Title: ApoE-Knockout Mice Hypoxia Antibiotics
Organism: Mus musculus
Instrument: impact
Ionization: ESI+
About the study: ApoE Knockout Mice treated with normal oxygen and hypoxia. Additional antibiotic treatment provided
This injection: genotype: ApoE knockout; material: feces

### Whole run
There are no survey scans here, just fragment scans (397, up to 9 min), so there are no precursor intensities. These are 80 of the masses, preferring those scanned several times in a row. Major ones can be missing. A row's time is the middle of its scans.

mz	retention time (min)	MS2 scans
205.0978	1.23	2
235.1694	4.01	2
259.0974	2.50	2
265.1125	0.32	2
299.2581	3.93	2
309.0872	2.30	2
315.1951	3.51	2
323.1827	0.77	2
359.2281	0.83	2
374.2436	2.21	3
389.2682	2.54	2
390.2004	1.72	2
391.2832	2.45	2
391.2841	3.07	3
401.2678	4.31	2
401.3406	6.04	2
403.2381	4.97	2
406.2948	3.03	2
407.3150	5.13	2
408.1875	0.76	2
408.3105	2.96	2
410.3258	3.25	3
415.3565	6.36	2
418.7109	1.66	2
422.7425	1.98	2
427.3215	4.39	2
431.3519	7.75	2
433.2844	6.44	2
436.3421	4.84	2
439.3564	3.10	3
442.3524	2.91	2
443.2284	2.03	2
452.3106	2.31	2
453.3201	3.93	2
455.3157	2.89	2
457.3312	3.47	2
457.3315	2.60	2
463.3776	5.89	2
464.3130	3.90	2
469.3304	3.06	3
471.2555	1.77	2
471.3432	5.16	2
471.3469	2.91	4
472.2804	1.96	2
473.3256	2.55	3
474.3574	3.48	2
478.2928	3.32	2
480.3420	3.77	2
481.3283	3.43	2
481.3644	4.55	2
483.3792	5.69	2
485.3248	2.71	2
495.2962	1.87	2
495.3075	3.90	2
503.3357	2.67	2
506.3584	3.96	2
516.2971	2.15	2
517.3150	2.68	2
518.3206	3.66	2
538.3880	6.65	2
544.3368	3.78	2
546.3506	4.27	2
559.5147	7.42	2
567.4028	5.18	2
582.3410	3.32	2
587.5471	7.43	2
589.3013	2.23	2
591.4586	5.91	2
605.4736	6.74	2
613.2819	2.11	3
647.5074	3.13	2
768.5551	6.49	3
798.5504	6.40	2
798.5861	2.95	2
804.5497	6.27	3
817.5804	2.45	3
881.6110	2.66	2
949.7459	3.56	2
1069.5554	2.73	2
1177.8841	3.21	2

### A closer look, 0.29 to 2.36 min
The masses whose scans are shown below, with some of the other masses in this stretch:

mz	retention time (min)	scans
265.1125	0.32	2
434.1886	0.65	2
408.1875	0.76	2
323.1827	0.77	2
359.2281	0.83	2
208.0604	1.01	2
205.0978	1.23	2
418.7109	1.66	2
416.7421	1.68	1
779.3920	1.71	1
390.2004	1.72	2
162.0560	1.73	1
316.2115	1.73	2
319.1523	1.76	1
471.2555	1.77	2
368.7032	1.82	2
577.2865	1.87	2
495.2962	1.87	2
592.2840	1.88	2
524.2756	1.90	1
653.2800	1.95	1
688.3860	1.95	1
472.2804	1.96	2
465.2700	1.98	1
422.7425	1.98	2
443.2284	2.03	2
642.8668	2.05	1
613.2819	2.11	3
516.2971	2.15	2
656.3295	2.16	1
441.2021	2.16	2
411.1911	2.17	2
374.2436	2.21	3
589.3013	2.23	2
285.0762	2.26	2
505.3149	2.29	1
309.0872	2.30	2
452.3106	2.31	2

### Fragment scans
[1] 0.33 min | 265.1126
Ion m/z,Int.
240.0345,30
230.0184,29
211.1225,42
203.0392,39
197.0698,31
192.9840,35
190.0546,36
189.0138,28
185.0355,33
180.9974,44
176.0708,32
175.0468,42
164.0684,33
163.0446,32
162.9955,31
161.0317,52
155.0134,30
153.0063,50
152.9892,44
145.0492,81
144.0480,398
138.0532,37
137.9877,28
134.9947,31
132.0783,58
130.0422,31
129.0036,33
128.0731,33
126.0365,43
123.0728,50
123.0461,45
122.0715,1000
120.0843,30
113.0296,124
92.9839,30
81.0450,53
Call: The ion is C12H17N4OS+. (p = 0.99).
Assigned peaks:
  m/z 81.0450 C4H5N2+
  m/z 122.0715 C6H8N3+
  m/z 126.0365 C6H8NS+
  m/z 144.0480 C6H10NOS+

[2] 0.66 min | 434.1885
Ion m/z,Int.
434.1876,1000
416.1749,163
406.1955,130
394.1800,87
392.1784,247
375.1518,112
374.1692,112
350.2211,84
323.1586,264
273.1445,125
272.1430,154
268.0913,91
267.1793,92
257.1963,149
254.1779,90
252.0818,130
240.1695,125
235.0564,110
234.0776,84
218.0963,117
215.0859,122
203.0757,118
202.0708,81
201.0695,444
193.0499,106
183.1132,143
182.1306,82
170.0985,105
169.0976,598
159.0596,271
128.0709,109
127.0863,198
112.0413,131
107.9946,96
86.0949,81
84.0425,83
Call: Ion C17H32N5O4S2+, likely [M+H]+ of C17H31N5O4S2; structure open. This scan alone may not settle the call. (p = 0.81).
Assigned peaks:
  m/z 86.0949 C5H12N+
  m/z 107.9946 C2H6NS2+
  m/z 112.0413 C5H6NO2+
  m/z 127.0863 C6H11N2O+
  m/z 128.0709 C6H10NO2+
  m/z 159.0596 C6H11N2OS+
  m/z 169.0976 C8H13N2O2+
  m/z 182.1306 C9H16N3O+
  m/z 183.1132 C9H15N2O2+
  m/z 254.1779 C14H24NO3+
  m/z 323.1586 C12H27N4O2S2+
  m/z 374.1692 C15H28N5O2S2+
  m/z 375.1518 C15H27N4O3S2+
  m/z 392.1784 C15H30N5O3S2+
  m/z 394.1800 C16H32N3O4S2+
  m/z 406.1955 C16H32N5O3S2+
  m/z 416.1749 C17H30N5O3S2+
  m/z 434.1876 C17H32N5O4S2+ (precursor)

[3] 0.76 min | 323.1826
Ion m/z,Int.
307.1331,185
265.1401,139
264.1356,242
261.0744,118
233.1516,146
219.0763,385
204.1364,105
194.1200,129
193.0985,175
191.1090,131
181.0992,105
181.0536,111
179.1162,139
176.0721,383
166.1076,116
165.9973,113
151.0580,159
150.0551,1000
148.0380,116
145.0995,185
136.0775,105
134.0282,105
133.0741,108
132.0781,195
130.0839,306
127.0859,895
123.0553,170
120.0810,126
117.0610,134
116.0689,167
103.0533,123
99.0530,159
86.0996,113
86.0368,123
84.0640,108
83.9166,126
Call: Not annotated.

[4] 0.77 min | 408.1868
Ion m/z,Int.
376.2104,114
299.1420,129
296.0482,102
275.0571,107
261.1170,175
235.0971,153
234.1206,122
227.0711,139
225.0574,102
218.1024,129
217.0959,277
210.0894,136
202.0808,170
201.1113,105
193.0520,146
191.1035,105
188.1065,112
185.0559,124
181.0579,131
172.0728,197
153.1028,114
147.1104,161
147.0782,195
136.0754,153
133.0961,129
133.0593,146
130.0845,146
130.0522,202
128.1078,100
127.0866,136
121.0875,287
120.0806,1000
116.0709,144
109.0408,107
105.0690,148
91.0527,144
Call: Ion C16H27N5NaO6+, likely [M+Na]+ of C16H27N5O6; structure open. This ion alone may not settle the call. (p = 0.79).
Assigned peaks:
  m/z 109.0408 C5H5N2O+
  m/z 116.0709 C5H10NO2+
  m/z 121.0875 C5H13O3+
  m/z 127.0866 C6H11N2O+
  m/z 128.1078 C7H14NO+
  m/z 153.1028 C8H13N2O+
  m/z 261.1170 C7H18N4NaO5+

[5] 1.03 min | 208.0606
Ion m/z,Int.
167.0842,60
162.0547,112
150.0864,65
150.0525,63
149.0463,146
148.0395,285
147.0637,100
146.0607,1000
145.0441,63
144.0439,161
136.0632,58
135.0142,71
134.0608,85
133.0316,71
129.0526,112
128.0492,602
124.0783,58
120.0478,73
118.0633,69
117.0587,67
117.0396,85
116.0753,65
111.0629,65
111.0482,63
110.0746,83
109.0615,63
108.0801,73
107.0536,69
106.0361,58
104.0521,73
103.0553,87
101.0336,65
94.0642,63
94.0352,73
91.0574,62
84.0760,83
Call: Ion C10H10NO4+, likely [M+H]+ of C10H9NO4; structure open. (p = 0.71).
Assigned peaks:
  m/z 94.0642 C6H8N+
  m/z 103.0553 C8H7+
  m/z 108.0801 C7H10N+
  m/z 128.0492 C9H6N+
  m/z 134.0608 C8H8NO+
  m/z 144.0439 C9H6NO+
  m/z 146.0607 C9H8NO+
  m/z 148.0395 C8H6NO2+
  m/z 162.0547 C9H8NO2+

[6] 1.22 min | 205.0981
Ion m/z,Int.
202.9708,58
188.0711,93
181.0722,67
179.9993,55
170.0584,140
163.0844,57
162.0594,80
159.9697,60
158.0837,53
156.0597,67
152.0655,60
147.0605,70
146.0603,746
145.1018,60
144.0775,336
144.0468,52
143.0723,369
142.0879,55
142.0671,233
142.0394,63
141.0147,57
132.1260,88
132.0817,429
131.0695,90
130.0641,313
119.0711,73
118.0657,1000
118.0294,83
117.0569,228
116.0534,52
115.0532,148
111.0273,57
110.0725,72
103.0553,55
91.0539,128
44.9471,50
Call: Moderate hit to Tryptophan, NC(Cc1c[nH]c2ccccc12)C(=O)O; C11H12N2O2 as [M+H]+. The formula is firmer than the structure. Class: Organoheterocyclic compounds / Indoles and derivatives.
Assigned peaks:
  m/z 91.0539 C7H7+
  m/z 115.0532 C9H7+
  m/z 118.0657 C8H8N+
  m/z 130.0641 C9H8N+
  m/z 132.0817 C9H10N+
  m/z 142.0671 C10H8N+
  m/z 146.0603 C9H8NO+
  m/z 188.0711 C11H10NO2+

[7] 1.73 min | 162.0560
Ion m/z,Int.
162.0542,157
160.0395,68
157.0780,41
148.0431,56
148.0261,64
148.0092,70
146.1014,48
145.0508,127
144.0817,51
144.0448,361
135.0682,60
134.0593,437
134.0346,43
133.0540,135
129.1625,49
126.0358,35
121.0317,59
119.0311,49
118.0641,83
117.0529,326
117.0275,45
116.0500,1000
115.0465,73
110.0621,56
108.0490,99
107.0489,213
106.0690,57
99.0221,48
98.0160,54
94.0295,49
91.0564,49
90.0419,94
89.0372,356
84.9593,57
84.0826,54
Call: The ion is C9H8NO2+. (p = 1.00). Class: Quinolines and derivatives.
Assigned peaks:
  m/z 89.0372 C7H5+
  m/z 91.0564 C7H7+
  m/z 94.0295 C5H4NO+
  m/z 107.0489 C7H7O+
  m/z 116.0500 C8H6N+
  m/z 118.0641 C8H8N+
  m/z 134.0593 C8H8NO+
  m/z 144.0448 C9H6NO+
  m/z 162.0542 C9H8NO2+ (precursor)

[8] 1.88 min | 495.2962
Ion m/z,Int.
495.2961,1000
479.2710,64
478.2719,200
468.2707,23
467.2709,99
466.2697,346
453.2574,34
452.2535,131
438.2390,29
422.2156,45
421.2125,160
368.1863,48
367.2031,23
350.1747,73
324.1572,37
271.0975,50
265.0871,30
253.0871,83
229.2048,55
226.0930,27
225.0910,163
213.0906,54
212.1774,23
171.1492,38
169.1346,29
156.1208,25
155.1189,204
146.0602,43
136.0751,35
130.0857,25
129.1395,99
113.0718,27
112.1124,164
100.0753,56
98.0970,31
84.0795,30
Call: Ion C28H39N4O4+, likely [M+H]+ of C28H38N4O4; structure open. (p = 0.95). Class: Macrolactams.
Assigned peaks:
  m/z 84.0795 C5H10N+
  m/z 98.0970 C6H12N+
  m/z 100.0753 C5H10NO+
  m/z 112.1124 C7H14N+
  m/z 113.0718 C5H9N2O+
  m/z 129.1395 C7H17N2+
  m/z 130.0857 C6H12NO2+
  m/z 136.0751 C8H10NO+
  m/z 146.0602 C9H8NO+
  m/z 155.1189 C8H15N2O+
  m/z 169.1346 C9H17N2O+
  m/z 171.1492 C9H19N2O+
  m/z 212.1774 C11H22N3O+
  m/z 213.0906 C14H13O2+
  m/z 225.0910 C15H13O2+
  m/z 229.2048 C11H25N4O+
  m/z 253.0871 C16H13O3+
  m/z 265.0871 C17H13O3+
  m/z 324.1572 C20H22NO3+
  m/z 350.1747 C22H24NO3+
  m/z 368.1863 C22H26NO4+
  m/z 421.2125 C25H29N2O4+
  m/z 438.2390 C25H32N3O4+
  m/z 452.2535 C26H34N3O4+
  m/z 466.2697 C27H36N3O4+
  m/z 478.2719 C28H36N3O4+
  m/z 479.2710 C27H35N4O4+
  m/z 495.2961 C28H39N4O4+ (precursor)
Candidates for C28H38N4O4 [M+H]+, with the chance of each:
  O=C1CC2NCCCNCCCCN(CCCN1)C(=O)CCc1ccc(O)c(c1)Oc1ccc2cc1 (in silico): 18%
  something else: 82%

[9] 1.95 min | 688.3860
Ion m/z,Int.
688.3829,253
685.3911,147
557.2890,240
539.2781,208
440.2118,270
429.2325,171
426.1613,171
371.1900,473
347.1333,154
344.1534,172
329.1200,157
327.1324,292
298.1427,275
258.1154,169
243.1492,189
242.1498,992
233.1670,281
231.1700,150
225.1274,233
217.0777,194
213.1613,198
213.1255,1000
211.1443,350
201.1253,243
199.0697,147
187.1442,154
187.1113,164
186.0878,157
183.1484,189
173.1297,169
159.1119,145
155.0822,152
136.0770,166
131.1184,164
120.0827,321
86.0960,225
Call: Ion C30H54N7O11+, likely [M+H]+ of C30H53N7O11; structure open. This scan alone may not settle the call. (p = 0.84).
Assigned peaks:
  m/z 86.0960 C5H12N+
  m/z 120.0827 C8H10N+
  m/z 131.1184 C6H15N2O+
  m/z 136.0770 C8H10NO+
  m/z 155.0822 C7H11N2O2+
  m/z 173.1297 C8H17N2O2+
  m/z 186.0878 C7H12N3O3+
  m/z 187.1113 C13H15O+
  m/z 187.1442 C9H19N2O2+
  m/z 201.1253 C9H17N2O3+
  m/z 211.1443 C11H19N2O2+
  m/z 213.1613 C11H21N2O2+
  m/z 225.1274 C16H17O+
  m/z 231.1700 C11H23N2O3+
  m/z 233.1670 C14H21N2O+
  m/z 242.1498 C11H20N3O3+
  m/z 243.1492 C15H19N2O+
  m/z 688.3829 C30H54N7O11+ (precursor)

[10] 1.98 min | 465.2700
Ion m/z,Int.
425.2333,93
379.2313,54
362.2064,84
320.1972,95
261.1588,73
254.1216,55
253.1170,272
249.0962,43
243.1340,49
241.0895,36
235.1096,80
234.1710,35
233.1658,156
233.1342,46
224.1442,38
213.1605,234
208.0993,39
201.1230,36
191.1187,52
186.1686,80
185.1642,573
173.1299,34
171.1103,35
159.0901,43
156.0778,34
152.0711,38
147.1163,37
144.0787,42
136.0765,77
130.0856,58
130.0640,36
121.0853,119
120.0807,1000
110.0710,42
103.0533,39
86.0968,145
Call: Ion C23H37N4O6+, likely [M+H]+ of C23H36N4O6; structure open. (p = 0.92). Class: Polypeptides.
Assigned peaks:
  m/z 86.0968 C5H12N+
  m/z 110.0710 C5H8N3+
  m/z 120.0807 C8H10N+
  m/z 130.0856 C6H12NO2+
  m/z 136.0765 C8H10NO+
  m/z 185.1642 C10H21N2O+
  m/z 191.1187 C11H15N2O+
  m/z 213.1605 C11H21N2O2+
  m/z 233.1342 C18H17+
  m/z 233.1658 C14H21N2O+
  m/z 235.1096 C12H15N2O3+
  m/z 243.1340 C11H19N2O4+
  m/z 320.1972 C17H26N3O3+
  m/z 362.2064 C19H28N3O4+
  m/z 379.2313 C19H31N4O4+
Candidates for C23H36N4O6 [M+H]+, with the chance of each:
  CC(C)CC(NC(=O)C(N)C(C)C)C(=O)NC(Cc1ccccc1)C(=O)NC(CO)C(=O)O (in silico): 13%
  CCC(C)C(NC(=O)C(N)C(C)C)C(=O)NC(Cc1ccccc1)C(=O)NC(CO)C(=O)O (in silico): 5%
  something else: 82%

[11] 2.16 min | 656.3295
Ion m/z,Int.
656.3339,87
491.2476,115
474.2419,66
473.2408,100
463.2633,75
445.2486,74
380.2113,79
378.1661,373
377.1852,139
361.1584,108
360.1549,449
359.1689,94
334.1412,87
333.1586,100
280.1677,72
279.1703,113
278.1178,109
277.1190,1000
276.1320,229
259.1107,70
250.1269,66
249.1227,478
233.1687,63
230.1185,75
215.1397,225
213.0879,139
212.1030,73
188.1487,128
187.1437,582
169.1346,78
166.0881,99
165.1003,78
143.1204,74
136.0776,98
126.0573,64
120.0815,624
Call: Ion C33H46N5O9+, likely [M+H]+ of C33H45N5O9; structure open. (p = 0.96). Class: Carboxylic acids and derivatives.
Assigned peaks:
  m/z 120.0815 C8H10N+
  m/z 136.0776 C8H10NO+
  m/z 166.0881 C9H12NO2+
  m/z 169.1346 C9H17N2O+
  m/z 187.1437 C9H19N2O2+
  m/z 212.1030 C9H14N3O3+
  m/z 213.0879 C9H13N2O4+
  m/z 215.1397 C10H19N2O3+
  m/z 230.1185 C14H16NO2+
  m/z 277.1190 C14H17N2O4+
  m/z 278.1178 C18H16NO2+
  m/z 656.3339 C33H46N5O9+ (precursor)
Candidates for C33H45N5O9 [M+H]+, with the chance of each:
  CCC(C)C(NC(=O)C(NC(=O)C(CCC(=O)O)NC(=O)C(N)Cc1ccccc1)C(C)O)C(=O)NC(Cc1ccccc1)C(=O)O (in silico): 12%
  CC(C)CC(NC(=O)C(NC(=O)C(CCC(=O)O)NC(=O)C(N)Cc1ccccc1)C(C)O)C(=O)NC(Cc1ccccc1)C(=O)O (in silico): 7%
  something else: 81%

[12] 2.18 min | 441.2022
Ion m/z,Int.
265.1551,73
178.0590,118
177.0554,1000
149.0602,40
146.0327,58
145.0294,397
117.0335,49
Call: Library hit: Diferuloyl putrescine; C24H28N2O6; [M+H]+; C(CCCNC(=O)C=Cc1ccc(O)c(OC)c1)NC(=O)C=Cc1ccc(O)c(OC)c1. Regioisomers cannot be ruled out by MS2. (Phenols).
Assigned peaks:
  m/z 117.0335 C8H5O+
  m/z 145.0294 C9H5O2+
  m/z 149.0602 C9H9O2+ (*C=Cc1ccc(O)c(OC)c1)
  m/z 177.0554 C10H9O3+ feruloyl acylium
  m/z 265.1551 C14H21N2O3+ (*NCCCCNC(=O)C=Cc1ccc(O)c(OC)c1)

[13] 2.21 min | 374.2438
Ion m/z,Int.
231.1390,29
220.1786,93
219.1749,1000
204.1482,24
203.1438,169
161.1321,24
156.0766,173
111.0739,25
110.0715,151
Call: Ion C21H32N3O3+, likely [M+H]+ of C21H31N3O3; structure open. (p = 0.95). Class: Carboxylic acids and derivatives.
Assigned peaks:
  m/z 110.0715 C5H8N3+
  m/z 156.0766 C6H10N3O2+
  m/z 203.1438 C14H19O+
  m/z 219.1749 C15H23O+
Candidates for C21H31N3O3 [M+H]+, with the chance of each:
  CC(C)(C)c1cc(CNC(Cc2cnc[nH]2)C(=O)O)cc(C(C)(C)C)c1O (in silico): 20%
  something else: 80%

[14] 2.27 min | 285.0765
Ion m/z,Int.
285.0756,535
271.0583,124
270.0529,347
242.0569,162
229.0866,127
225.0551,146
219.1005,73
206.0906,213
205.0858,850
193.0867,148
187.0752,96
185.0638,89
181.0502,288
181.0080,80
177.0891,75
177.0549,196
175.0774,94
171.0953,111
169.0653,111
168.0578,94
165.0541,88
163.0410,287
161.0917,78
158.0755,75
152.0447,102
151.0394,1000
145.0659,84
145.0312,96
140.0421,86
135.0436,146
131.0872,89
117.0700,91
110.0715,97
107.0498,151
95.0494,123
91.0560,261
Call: The ion is C16H13O5+. (p = 0.96).
Assigned peaks:
  m/z 91.0560 C7H7+
  m/z 95.0494 C6H7O+
  m/z 107.0498 C7H7O+
  m/z 117.0700 C9H9+
  m/z 135.0436 C8H7O2+
  m/z 145.0659 C10H9O+
  m/z 151.0394 C8H7O3+
  m/z 163.0410 C9H7O3+
  m/z 165.0541 C9H9O3+
  m/z 169.0653 C12H9O+
  m/z 177.0549 C10H9O3+
  m/z 181.0502 C9H9O4+
  m/z 187.0752 C12H11O2+
  m/z 225.0551 C14H9O3+
  m/z 229.0866 C14H13O3+
  m/z 285.0756 C16H13O5+ (precursor)

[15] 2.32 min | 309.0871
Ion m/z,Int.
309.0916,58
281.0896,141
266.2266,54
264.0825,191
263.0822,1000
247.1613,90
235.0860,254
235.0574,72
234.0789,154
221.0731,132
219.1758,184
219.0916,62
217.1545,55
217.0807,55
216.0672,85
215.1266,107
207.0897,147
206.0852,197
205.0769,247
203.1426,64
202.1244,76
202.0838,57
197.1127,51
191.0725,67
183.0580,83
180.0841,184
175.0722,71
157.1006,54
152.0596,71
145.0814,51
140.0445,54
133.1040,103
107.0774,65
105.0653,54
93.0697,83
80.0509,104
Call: Ion formula probably C17H13N2O4+. (p = 0.84).
Assigned peaks:
  m/z 80.0509 C5H6N+
  m/z 183.0580 C11H7N2O+
  m/z 205.0769 C14H9N2+
  m/z 216.0672 C12H10NO3+
  m/z 219.0916 C15H11N2+
  m/z 221.0731 C14H9N2O+
  m/z 235.0860 C15H11N2O+
  m/z 263.0822 C16H11N2O2+
  m/z 281.0896 C16H13N2O3+
Candidates for C17H12N2O4 [M+H]+, with the chance of each:
  Flazin, O=C(O)c1cc2c([nH]c3ccccc32)c(-c2ccc(CO)o2)n1: 47%
  Chaetominedione, O=c1[nH]c(O)c2cc3ccccc3nc2c1-c1ccc(CO)o1: 5%
  something else: 48%

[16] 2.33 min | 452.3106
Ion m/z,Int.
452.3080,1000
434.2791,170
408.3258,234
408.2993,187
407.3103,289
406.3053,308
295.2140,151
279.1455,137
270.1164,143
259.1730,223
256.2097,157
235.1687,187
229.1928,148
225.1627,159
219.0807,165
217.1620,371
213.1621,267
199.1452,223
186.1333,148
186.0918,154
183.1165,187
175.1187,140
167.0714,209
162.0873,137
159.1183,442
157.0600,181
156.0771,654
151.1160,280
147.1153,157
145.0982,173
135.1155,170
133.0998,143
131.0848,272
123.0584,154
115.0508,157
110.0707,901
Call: Ion C24H42N3O5+, likely [M+H]+ of C24H41N3O5; structure open. This scan alone may not settle the call. (p = 0.70).
Assigned peaks:
  m/z 110.0707 C5H8N3+
  m/z 115.0508 C4H7N2O2+
  m/z 131.0848 C10H11+
  m/z 133.0998 C10H13+
  m/z 135.1155 C10H15+
  m/z 145.0982 C6H13N2O2+
  m/z 156.0771 C6H10N3O2+
  m/z 157.0600 C6H9N2O3+
  m/z 159.1183 C12H15+
  m/z 162.0873 C5H12N3O3+
  m/z 167.0714 C9H11O3+
  m/z 183.1165 C14H15+
  m/z 186.0918 C12H12NO+
  m/z 199.1452 C10H19N2O2+
  m/z 219.0807 C16H11O+
  m/z 229.1928 C12H25N2O2+
  m/z 256.2097 C18H26N+
  m/z 259.1730 C17H23O2+
  m/z 406.3053 C23H40N3O3+
  m/z 408.3258 C23H42N3O3+
  m/z 452.3080 C24H42N3O5+ (precursor)

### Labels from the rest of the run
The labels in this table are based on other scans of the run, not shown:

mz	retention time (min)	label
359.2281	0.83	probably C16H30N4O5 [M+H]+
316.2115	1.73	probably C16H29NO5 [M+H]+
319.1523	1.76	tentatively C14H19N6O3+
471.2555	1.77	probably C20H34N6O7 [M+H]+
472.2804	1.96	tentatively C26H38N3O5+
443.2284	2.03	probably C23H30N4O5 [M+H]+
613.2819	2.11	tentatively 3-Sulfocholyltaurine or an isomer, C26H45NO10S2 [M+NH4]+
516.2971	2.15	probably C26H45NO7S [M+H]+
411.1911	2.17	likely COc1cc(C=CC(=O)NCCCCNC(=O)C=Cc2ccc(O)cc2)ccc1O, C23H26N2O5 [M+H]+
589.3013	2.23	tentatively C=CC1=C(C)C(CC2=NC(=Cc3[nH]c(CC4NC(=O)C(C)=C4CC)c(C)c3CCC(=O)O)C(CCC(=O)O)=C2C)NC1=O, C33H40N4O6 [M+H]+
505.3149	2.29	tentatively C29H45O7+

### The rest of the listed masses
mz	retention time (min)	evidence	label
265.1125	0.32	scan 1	C12H17N4OS+
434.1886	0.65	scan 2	probably C17H31N5O4S2 [M+H]+
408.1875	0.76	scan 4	probably C16H27N5O6 [M+Na]+
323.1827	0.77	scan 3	no label
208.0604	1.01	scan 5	probably C10H9NO4 [M+H]+
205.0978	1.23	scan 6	tentatively Tryptophan or an isomer, C11H12N2O2 [M+H]+
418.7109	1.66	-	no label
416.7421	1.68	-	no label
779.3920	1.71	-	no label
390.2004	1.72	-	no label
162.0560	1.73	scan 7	C9H8NO2+
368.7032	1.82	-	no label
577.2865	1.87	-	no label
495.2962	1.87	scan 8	probably C28H38N4O4 [M+H]+
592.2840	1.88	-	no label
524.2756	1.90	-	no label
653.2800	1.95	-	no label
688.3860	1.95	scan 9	probably C30H53N7O11 [M+H]+
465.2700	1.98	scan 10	probably C23H36N4O6 [M+H]+
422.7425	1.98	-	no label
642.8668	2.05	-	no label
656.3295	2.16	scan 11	probably C33H45N5O9 [M+H]+
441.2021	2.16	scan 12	putatively Diferuloyl putrescine, C24H28N2O6 [M+H]+
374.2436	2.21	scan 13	probably C21H31N3O3 [M+H]+
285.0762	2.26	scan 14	C16H13O5+
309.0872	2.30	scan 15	tentatively C17H13N2O4+
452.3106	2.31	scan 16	probably C24H41N3O5 [M+H]+